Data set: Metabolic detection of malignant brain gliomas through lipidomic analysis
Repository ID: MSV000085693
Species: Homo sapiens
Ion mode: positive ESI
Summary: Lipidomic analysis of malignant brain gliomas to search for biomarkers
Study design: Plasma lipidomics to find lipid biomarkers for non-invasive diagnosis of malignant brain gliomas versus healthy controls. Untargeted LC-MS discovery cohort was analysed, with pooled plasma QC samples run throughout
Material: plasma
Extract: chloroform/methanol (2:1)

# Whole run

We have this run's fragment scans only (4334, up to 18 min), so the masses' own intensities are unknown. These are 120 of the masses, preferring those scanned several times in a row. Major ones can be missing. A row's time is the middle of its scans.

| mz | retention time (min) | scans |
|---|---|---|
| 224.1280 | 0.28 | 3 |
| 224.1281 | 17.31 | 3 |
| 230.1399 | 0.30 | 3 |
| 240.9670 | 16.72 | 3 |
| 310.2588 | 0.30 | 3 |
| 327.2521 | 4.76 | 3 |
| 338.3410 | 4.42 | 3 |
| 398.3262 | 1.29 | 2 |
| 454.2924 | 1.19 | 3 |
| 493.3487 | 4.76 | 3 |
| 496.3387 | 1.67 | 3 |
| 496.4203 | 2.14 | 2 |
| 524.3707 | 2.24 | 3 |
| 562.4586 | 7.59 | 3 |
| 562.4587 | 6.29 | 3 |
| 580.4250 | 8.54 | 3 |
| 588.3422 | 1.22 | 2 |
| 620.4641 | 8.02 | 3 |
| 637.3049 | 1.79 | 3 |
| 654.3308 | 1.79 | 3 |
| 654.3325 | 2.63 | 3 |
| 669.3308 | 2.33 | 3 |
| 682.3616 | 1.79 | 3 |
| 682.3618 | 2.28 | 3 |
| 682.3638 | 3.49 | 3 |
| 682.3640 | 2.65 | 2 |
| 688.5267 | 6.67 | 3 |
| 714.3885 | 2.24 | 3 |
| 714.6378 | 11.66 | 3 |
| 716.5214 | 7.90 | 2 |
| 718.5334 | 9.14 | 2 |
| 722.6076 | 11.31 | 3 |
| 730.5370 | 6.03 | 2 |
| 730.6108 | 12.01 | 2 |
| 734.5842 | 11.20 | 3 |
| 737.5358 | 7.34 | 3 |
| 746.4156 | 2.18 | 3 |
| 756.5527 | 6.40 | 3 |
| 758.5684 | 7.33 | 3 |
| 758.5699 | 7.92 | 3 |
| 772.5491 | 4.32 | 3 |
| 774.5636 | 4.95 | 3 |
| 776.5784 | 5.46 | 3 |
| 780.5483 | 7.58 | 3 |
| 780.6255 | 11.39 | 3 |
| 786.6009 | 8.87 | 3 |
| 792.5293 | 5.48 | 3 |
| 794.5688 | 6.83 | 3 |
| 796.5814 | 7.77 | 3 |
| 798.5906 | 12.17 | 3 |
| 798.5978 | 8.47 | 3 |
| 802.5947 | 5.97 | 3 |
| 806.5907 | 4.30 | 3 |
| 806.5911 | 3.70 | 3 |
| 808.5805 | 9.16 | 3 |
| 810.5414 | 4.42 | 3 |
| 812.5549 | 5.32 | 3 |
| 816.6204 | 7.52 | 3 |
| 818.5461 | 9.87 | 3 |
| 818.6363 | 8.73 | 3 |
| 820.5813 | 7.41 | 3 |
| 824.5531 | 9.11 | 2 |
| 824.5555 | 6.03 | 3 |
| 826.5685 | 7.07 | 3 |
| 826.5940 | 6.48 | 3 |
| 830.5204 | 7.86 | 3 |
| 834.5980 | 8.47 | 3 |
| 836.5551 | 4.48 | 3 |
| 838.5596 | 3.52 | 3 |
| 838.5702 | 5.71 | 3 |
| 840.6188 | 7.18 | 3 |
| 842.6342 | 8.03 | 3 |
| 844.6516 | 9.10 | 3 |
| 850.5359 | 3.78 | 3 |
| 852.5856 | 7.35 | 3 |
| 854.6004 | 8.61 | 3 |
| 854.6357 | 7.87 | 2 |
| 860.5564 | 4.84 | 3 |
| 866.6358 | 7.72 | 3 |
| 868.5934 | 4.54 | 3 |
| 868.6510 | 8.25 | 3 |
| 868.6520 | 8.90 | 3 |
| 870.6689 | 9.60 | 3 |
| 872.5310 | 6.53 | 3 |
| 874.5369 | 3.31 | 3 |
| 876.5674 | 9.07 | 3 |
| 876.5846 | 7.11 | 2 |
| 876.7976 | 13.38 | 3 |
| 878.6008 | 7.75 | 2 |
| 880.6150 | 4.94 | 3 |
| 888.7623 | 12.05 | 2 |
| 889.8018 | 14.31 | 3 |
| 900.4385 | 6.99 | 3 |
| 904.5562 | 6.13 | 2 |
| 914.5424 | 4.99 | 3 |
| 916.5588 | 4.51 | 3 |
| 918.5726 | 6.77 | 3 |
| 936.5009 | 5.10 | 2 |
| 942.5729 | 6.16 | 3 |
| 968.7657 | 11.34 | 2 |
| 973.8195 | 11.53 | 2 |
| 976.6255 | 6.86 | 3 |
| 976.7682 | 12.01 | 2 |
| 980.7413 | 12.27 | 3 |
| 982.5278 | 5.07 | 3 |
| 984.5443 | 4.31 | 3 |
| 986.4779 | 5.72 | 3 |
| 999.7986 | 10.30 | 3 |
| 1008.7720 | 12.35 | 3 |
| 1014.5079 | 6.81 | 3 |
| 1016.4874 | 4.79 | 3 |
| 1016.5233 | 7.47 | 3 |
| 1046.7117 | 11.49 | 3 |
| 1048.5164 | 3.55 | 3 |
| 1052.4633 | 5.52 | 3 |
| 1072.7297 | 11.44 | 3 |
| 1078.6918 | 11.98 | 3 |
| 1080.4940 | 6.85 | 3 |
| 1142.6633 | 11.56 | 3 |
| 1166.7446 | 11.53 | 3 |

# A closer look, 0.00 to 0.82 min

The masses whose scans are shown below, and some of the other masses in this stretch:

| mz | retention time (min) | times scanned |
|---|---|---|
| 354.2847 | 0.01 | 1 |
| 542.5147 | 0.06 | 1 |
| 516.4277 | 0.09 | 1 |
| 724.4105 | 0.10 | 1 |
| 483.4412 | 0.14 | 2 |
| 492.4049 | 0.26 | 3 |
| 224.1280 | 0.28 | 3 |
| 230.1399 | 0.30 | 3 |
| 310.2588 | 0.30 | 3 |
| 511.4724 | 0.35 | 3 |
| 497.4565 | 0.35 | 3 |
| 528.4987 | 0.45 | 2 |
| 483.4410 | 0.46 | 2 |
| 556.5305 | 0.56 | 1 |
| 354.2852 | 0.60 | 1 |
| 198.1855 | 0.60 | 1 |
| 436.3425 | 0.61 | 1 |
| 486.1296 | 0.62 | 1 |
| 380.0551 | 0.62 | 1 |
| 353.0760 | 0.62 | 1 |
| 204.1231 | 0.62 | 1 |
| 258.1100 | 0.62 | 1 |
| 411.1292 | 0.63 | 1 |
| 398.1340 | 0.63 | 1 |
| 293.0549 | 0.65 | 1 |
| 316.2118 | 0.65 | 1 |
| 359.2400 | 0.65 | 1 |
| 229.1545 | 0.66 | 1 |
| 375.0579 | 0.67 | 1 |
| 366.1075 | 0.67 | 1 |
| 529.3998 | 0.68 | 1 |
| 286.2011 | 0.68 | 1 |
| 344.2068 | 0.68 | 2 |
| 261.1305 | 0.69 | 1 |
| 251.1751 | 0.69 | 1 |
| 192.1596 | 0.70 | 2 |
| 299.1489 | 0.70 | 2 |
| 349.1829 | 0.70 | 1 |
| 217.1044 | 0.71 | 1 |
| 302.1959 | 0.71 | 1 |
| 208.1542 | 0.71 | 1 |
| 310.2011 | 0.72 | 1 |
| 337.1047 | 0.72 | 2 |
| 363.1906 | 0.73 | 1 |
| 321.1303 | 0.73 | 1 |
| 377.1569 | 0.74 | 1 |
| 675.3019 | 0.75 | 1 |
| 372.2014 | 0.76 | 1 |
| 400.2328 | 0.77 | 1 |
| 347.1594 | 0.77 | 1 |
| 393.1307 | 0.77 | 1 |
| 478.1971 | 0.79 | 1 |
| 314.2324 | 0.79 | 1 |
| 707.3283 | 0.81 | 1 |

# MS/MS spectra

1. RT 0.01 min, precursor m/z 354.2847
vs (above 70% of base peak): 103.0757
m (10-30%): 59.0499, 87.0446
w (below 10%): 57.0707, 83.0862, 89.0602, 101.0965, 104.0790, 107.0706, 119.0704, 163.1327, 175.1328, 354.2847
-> Likely formula C17H36O6 ([M+NH4]+, ion C17H40NO6+). Class: Organooxygen compounds.
Structure candidates for C17H36O6 [M+NH4]+, most likely first:
- 42% CCCCOCCOCCOCOCCOCCOCCCC
- 58% not listed

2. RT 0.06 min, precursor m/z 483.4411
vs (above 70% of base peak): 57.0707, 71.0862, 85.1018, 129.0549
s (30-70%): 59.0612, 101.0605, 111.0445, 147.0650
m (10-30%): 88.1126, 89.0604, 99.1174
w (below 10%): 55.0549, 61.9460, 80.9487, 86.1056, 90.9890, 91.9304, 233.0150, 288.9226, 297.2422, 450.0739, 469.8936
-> Likely formula C30H58O4 ([M+H]+, ion C30H59O4+). Class: Fatty Acyls.
Structure candidates for C30H58O4 [M+H]+, most likely first:
- 24% bis(10-methylundecyl) hexanedioate, CC(C)CCCCCCCCCOC(=O)CCCCC(=O)OCCCCCCCCCC(C)C
- 9% didodecyl hexanedioate, CCCCCCCCCCCCOC(=O)CCCCC(=O)OCCCCCCCCCCCC
- 5% bis(2-ethyldecyl) hexanedioate, CCCCCCCCC(CC)COC(=O)CCCCC(=O)OCC(CC)CCCCCCCC
- 4% bis(2-butyloctyl) hexanedioate, CCCCCCC(CCCC)COC(=O)CCCCC(=O)OCC(CCCC)CCCCCC
- 58% not listed

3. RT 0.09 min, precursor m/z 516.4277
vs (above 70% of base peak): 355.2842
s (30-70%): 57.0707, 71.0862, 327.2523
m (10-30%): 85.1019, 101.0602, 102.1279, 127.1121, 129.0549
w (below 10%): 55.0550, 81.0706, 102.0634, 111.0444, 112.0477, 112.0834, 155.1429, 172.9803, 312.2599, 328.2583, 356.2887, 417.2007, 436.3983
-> Likely formula C29H54O6 ([M+NH4]+, ion C29H58NO6+). Class: Glycerolipids.

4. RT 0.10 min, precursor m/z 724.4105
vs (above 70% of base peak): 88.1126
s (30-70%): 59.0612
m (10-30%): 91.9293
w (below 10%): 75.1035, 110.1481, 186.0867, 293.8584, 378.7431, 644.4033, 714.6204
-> By mass alone: 88.1126 C5H14N+, 59.0612 C2H7N2+.

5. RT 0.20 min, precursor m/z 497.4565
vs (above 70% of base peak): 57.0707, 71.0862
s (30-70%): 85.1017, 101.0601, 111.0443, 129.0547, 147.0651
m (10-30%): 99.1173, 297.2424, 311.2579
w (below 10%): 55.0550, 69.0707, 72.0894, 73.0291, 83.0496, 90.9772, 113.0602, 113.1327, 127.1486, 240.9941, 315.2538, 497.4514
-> Ion formula C31H61O4+; adduct and structure open. Class: Fatty Acyls.

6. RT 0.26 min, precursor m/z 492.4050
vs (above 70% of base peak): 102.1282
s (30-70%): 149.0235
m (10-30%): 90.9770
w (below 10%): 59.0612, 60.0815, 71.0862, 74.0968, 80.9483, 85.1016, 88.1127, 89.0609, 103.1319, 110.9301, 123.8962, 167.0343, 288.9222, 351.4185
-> Ion formula C30H54NO4+; adduct and structure open. Class: Benzene and substituted derivatives.

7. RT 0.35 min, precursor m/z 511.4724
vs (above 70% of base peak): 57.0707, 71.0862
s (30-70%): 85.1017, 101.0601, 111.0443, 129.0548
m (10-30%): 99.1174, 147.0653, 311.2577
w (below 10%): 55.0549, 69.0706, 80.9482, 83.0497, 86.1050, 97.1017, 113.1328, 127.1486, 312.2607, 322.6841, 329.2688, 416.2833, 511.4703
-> Peaks explained: 71.0862 C5H11+, 57.0707 C4H9+. Ion formula C32H63O4+; adduct and structure open. Class: Fatty Acyls.

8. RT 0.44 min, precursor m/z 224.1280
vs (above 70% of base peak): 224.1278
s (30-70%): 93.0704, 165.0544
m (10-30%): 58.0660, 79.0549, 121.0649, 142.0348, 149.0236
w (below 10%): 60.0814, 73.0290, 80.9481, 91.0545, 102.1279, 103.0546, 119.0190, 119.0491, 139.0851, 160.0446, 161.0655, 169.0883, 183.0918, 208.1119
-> Fragment formulas: 165.0544 C9H9O3+, 121.0649 C8H9O+, 93.0704 C7H9+, 58.0660 C3H8N+. Ion formula C12H18NO3+; adduct and structure open.
Structure candidates for C12H18NO3 [M]+, most likely first:
- 10% tyrosine betaine, C[N+](C)(C)C(Cc1ccc(O)cc1)C(=O)O
- 5% C[N+](C)(C)CC(OC(=O)O)c1ccccc1 (in silico)
- 85% not listed

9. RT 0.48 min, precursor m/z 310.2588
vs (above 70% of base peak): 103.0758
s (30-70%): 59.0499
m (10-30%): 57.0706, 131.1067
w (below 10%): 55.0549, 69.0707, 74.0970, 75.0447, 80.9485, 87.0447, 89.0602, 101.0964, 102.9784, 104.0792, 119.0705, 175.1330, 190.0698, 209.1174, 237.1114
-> Assigned ions: 131.1067 C7H15O2+, 103.0758 C5H11O2+, 59.0499 C3H7O+. Likely formula C15H32O5 ([M+NH4]+, ion C15H36NO5+). Class: Organooxygen compounds.
Structure candidates for C15H32O5 [M+NH4]+, most likely first:
- 19% CCCCOCCOCCOCOCCOCCCC (in silico)
- 81% not listed

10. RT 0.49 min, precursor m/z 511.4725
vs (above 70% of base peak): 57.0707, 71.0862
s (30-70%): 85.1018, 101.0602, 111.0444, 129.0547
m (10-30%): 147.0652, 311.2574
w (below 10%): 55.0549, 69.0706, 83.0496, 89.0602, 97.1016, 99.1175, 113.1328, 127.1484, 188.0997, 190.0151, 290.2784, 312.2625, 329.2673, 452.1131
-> Fragments: 85.1018 C6H13+, 71.0862 C5H11+, 57.0707 C4H9+. Ion formula C32H63O4+; adduct and structure open. Class: Fatty Acyls.

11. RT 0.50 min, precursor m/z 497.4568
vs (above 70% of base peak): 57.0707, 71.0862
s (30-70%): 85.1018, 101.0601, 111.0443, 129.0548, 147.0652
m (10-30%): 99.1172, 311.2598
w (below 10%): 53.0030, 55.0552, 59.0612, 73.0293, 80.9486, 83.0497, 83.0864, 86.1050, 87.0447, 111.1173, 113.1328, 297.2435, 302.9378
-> Peaks explained: 71.0862 C5H11+, 57.0707 C4H9+. Ion formula C31H61O4+; adduct and structure open. Class: Fatty Acyls.

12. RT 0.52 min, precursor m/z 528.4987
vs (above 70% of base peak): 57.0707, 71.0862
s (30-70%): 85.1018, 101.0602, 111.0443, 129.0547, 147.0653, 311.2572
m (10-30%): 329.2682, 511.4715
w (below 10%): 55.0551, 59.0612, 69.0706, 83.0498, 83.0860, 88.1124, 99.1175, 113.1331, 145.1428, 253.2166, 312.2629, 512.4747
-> Ion formula C32H66NO4+; adduct and structure open. Class: Fatty Acyls.

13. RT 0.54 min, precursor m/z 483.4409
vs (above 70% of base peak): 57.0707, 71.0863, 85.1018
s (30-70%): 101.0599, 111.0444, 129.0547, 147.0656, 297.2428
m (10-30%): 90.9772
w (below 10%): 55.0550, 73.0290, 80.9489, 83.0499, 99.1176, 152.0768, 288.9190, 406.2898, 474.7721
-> Assigned ions: 129.0547 C6H9O3+, 85.1018 C6H13+, 71.0863 C5H11+, 57.0707 C4H9+. Likely formula C30H58O4 ([M+H]+, ion C30H59O4+). Class: Fatty Acyls.
Structure candidates for C30H58O4 [M+H]+, most likely first:
- 24% bis(10-methylundecyl) hexanedioate, CC(C)CCCCCCCCCOC(=O)CCCCC(=O)OCCCCCCCCCC(C)C
- 9% didodecyl hexanedioate, CCCCCCCCCCCCOC(=O)CCCCC(=O)OCCCCCCCCCCCC
- 5% bis(2-ethyldecyl) hexanedioate, CCCCCCCCC(CC)COC(=O)CCCCC(=O)OCC(CC)CCCCCCCC
- 4% bis(2-butyloctyl) hexanedioate, CCCCCCC(CCCC)COC(=O)CCCCC(=O)OCC(CCCC)CCCCCC
- 58% not listed

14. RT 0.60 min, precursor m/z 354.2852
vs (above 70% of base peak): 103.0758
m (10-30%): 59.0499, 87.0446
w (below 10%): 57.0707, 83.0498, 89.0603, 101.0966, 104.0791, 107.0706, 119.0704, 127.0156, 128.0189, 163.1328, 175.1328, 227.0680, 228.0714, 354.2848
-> Peaks explained: 175.1328 C9H19O3+, 103.0758 C5H11O2+, 87.0446 C4H7O2+, 59.0499 C3H7O+. Likely formula C17H36O6 ([M+NH4]+, ion C17H40NO6+). Class: Organooxygen compounds.
Structure candidates for C17H36O6 [M+NH4]+, most likely first:
- 42% CCCCOCCOCCOCOCCOCCOCCCC
- 58% not listed

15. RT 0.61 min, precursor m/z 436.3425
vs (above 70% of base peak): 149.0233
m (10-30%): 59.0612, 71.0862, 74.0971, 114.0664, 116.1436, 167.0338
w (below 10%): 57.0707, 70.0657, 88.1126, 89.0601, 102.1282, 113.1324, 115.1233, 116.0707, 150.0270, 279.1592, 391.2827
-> Assigned ions: 167.0338 C8H7O4+, 149.0233 C8H5O3+, 71.0862 C5H11+. Likely formula C26H42O4 ([M+NH4]+, ion C26H46NO4+). Class: Benzene and substituted derivatives.

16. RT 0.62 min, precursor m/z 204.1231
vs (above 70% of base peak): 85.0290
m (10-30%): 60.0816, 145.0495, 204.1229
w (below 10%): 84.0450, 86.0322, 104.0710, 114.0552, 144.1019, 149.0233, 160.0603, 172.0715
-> Fragment formulas: 145.0495 C6H9O4+, 144.1019 C7H14NO2+, 85.0290 C4H5O2+, 60.0816 C3H10N+. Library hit: Acetylcarnitine; C9H18NO4; [M]+; CC(=O)OC(CC(=O)O)C[N+](C)(C)C. Lipid shorthand: CAR 2:0. Class: Lipids and lipid-like molecules / Fatty Acyls.

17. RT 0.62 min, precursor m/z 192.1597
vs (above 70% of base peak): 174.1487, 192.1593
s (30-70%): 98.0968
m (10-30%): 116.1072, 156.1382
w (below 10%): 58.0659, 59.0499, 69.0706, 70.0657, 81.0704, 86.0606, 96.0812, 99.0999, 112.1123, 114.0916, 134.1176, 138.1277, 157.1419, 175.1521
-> Triisopropanolamine, C9H21NO3, [M+H]+, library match (level 2). SMILES CC(O)CN(CC(C)O)CC(C)O

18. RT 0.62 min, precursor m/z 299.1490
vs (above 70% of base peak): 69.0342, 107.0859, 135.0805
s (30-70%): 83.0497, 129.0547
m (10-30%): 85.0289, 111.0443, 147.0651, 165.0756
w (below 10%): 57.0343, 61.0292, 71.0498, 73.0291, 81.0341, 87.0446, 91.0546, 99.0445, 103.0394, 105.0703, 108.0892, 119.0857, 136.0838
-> Likely formula C15H22O6 ([M+H]+, ion C15H23O6+).
Structure candidates for C15H22O6 [M+H]+, most likely first:
- 14% Cc1ccc(C2OCC(O)C(C(O)C(O)CO)O2)cc1C
- 11% Cc1ccc(C2OC(CO)C(O)C(C(O)CO)O2)cc1C
- 5% Cc1ccc(C2OCC(O)C(C(O)C(O)CO)O2)c(C)c1
- 70% not listed

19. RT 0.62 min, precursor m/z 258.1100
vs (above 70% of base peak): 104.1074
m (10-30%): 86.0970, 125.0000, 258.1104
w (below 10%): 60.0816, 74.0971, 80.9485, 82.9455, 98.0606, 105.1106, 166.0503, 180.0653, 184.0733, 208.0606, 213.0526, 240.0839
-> Glycero-3-phosphocholine, C8H21NO6P, [M]+, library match (level 2). SMILES C[N+](C)(C)CCOP(=O)(O)OCC(O)CO. Compound class: Lipids and lipid-like molecules / Glycerophospholipids.

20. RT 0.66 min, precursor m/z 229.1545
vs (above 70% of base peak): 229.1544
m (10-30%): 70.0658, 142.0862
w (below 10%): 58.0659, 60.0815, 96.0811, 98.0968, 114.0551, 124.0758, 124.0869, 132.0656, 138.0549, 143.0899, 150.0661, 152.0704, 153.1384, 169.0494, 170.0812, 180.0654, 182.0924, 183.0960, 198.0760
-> Fragments: 152.0704 C8H10NO2+, 142.0862 C7H12NO2+, 124.0758 C7H10NO+, 70.0658 C4H8N+, 60.0815 C3H10N+, 58.0659 C3H8N+. Ion formula C11H21N2O3+; adduct and structure open.
Structure candidates for C11H20N2O3 [M]+, most likely first:
- 17% Tmap, CC(C(=O)N1CCCC1C(=O)[O-])[N+](C)(C)C
- 83% not listed

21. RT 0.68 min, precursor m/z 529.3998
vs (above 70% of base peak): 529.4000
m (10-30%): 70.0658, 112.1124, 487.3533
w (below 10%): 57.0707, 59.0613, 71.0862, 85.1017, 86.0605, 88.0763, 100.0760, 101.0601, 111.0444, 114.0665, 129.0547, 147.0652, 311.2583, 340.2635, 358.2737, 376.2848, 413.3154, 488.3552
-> Level 3: C32H53N2O4 | [M]+ | Rocuronium or isomer | C12CCC3C(CCC4(C)C3CC([N+]3(CC=C)CCCC3)C4OC(C)=O)C1(C)CC(N1CCOCC1)C(O)C2. Compound class: Lipids and lipid-like molecules > Steroids and steroid derivatives.

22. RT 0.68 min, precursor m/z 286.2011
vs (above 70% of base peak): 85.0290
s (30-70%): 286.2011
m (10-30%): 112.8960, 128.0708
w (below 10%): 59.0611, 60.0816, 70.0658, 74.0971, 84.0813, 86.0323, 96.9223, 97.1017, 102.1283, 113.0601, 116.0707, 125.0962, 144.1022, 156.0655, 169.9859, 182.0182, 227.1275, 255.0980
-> Assigned ions: 227.1275 C12H19O4+, 128.0708 C6H10NO2+, 97.1017 C7H13+, 85.0290 C4H5O2+, 60.0816 C3H10N+. CAR 8:1, C15H27NO4, [M+H]+; acylcarnitine by its class-specific fragments. The chain is known only by its carbons and double bonds.

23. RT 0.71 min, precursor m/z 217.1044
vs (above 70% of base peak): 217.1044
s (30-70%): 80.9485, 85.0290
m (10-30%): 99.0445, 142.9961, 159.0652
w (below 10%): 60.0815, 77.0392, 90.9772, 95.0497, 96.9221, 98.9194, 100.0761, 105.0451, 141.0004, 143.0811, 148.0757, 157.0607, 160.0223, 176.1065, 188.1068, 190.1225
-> Unknown.

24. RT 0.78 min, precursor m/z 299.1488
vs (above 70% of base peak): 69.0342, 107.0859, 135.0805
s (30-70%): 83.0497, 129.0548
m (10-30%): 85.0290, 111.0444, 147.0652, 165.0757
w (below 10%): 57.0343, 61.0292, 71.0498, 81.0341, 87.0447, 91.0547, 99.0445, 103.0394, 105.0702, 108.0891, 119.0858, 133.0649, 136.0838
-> Fragment formulas: 135.0805 C9H11O+, 129.0548 C6H9O3+, 111.0444 C6H7O2+, 107.0859 C8H11+, 83.0497 C5H7O+, 69.0342 C4H5O+. Likely formula C15H22O6 ([M+H]+, ion C15H23O6+).
Structure candidates for C15H22O6 [M+H]+, most likely first:
- 14% Cc1ccc(C2OCC(O)C(C(O)C(O)CO)O2)cc1C
- 11% Cc1ccc(C2OC(CO)C(O)C(C(O)CO)O2)cc1C
- 5% Cc1ccc(C2OCC(O)C(C(O)C(O)CO)O2)c(C)c1
- 70% not listed

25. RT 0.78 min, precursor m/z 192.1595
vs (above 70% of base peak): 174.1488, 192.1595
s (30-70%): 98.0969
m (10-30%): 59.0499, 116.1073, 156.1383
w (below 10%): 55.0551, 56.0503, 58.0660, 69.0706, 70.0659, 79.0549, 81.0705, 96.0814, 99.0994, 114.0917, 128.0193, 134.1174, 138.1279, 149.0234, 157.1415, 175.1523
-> The precursor loses H2O (water) to 174.1488, H4O2 (two waters) to 156.1383. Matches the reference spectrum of Triisopropanolamine. Formula C9H21NO3, ion [M+H]+, structure CC(O)CN(CC(C)O)CC(C)O.

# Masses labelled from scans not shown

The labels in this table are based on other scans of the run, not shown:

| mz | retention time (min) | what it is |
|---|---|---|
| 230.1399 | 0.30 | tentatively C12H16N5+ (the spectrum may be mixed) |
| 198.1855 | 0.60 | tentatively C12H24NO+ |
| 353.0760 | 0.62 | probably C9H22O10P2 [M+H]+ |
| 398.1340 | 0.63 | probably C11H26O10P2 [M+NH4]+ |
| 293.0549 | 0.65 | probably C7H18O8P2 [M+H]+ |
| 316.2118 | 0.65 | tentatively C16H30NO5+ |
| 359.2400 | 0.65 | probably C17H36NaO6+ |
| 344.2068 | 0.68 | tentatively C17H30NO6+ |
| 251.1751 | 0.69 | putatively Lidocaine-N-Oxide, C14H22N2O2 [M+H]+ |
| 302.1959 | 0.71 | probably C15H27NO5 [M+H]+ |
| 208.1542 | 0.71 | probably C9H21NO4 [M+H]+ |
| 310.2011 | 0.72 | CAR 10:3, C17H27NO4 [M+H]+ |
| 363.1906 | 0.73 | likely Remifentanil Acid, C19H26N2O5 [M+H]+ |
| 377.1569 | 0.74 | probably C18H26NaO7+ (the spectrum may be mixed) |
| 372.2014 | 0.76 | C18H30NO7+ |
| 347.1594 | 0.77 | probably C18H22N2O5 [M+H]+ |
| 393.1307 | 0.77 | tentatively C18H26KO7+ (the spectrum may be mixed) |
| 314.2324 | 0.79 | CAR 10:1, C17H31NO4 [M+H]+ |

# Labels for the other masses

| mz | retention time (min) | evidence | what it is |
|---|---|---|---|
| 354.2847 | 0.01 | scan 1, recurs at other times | probably C17H36O6 [M+NH4]+ (perhaps background, or a peak's tail) |
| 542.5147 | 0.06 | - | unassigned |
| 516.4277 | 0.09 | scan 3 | probably C29H54O6 [M+NH4]+ |
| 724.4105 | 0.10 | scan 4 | unassigned |
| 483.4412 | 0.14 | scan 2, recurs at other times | probably C30H58O4 [M+H]+ (perhaps background, or a peak's tail) |
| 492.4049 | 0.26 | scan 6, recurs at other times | C30H54NO4+ (perhaps background, or a peak's tail) |
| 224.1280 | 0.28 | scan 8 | C12H18NO3+ |
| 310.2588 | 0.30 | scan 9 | probably C15H32O5 [M+NH4]+ |
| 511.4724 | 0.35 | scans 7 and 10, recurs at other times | C32H63O4+ (perhaps background, or a peak's tail) |
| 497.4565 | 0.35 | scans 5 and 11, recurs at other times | C31H61O4+ (perhaps background, or a peak's tail) |
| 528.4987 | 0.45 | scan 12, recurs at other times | C32H66NO4+ (perhaps background, or a peak's tail) |
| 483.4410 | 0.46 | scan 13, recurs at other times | probably C30H58O4 [M+H]+ (perhaps background, or a peak's tail) |
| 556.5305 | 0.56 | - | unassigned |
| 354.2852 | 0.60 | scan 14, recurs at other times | probably C17H36O6 [M+NH4]+ (perhaps background, or a peak's tail) |
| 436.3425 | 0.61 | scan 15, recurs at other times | probably C26H42O4 [M+NH4]+ (perhaps background, or a peak's tail) |
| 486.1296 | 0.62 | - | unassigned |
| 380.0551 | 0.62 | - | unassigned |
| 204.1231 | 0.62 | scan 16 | putatively Acetylcarnitine, C9H18NO4 [M]+ |
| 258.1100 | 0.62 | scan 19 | putatively Glycero-3-phosphocholine, C8H21NO6P [M]+ |
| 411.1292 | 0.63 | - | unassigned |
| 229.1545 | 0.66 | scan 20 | C11H21N2O3+ |
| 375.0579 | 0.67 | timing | probably [M+Na]+ of the molecule that gives 353.0760 (C9H22O10P2) |
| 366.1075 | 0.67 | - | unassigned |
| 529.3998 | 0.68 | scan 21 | tentatively Rocuronium or an isomer, C32H53N2O4 [M]+ |
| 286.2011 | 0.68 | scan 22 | CAR 8:1, C15H27NO4 [M+H]+ |
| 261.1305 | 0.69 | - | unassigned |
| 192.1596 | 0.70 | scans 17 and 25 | putatively Triisopropanolamine, C9H21NO3 [M+H]+, usually a lab contaminant |
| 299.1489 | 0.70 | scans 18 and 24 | probably C15H22O6 [M+H]+ |
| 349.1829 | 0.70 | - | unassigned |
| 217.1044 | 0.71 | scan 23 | unassigned |
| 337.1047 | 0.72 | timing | probably [M+K]+ of the molecule that gives 299.1489 (C15H22O6) |
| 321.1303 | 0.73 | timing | probably [M+Na]+ of the molecule that gives 299.1489 (C15H22O6) |
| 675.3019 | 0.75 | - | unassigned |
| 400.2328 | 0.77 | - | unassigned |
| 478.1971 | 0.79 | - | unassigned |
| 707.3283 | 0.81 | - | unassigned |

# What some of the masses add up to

- At 0.62 min, 2 masses probably come from one molecule, C9H22O10P2: 353.0760 [M+H]+ and 375.0579 [M+Na]+.
- At 0.70 min, 3 masses probably come from one molecule, C15H22O6: 299.1489 [M+H]+, 321.1303 [M+Na]+ and 337.1047 [M+K]+.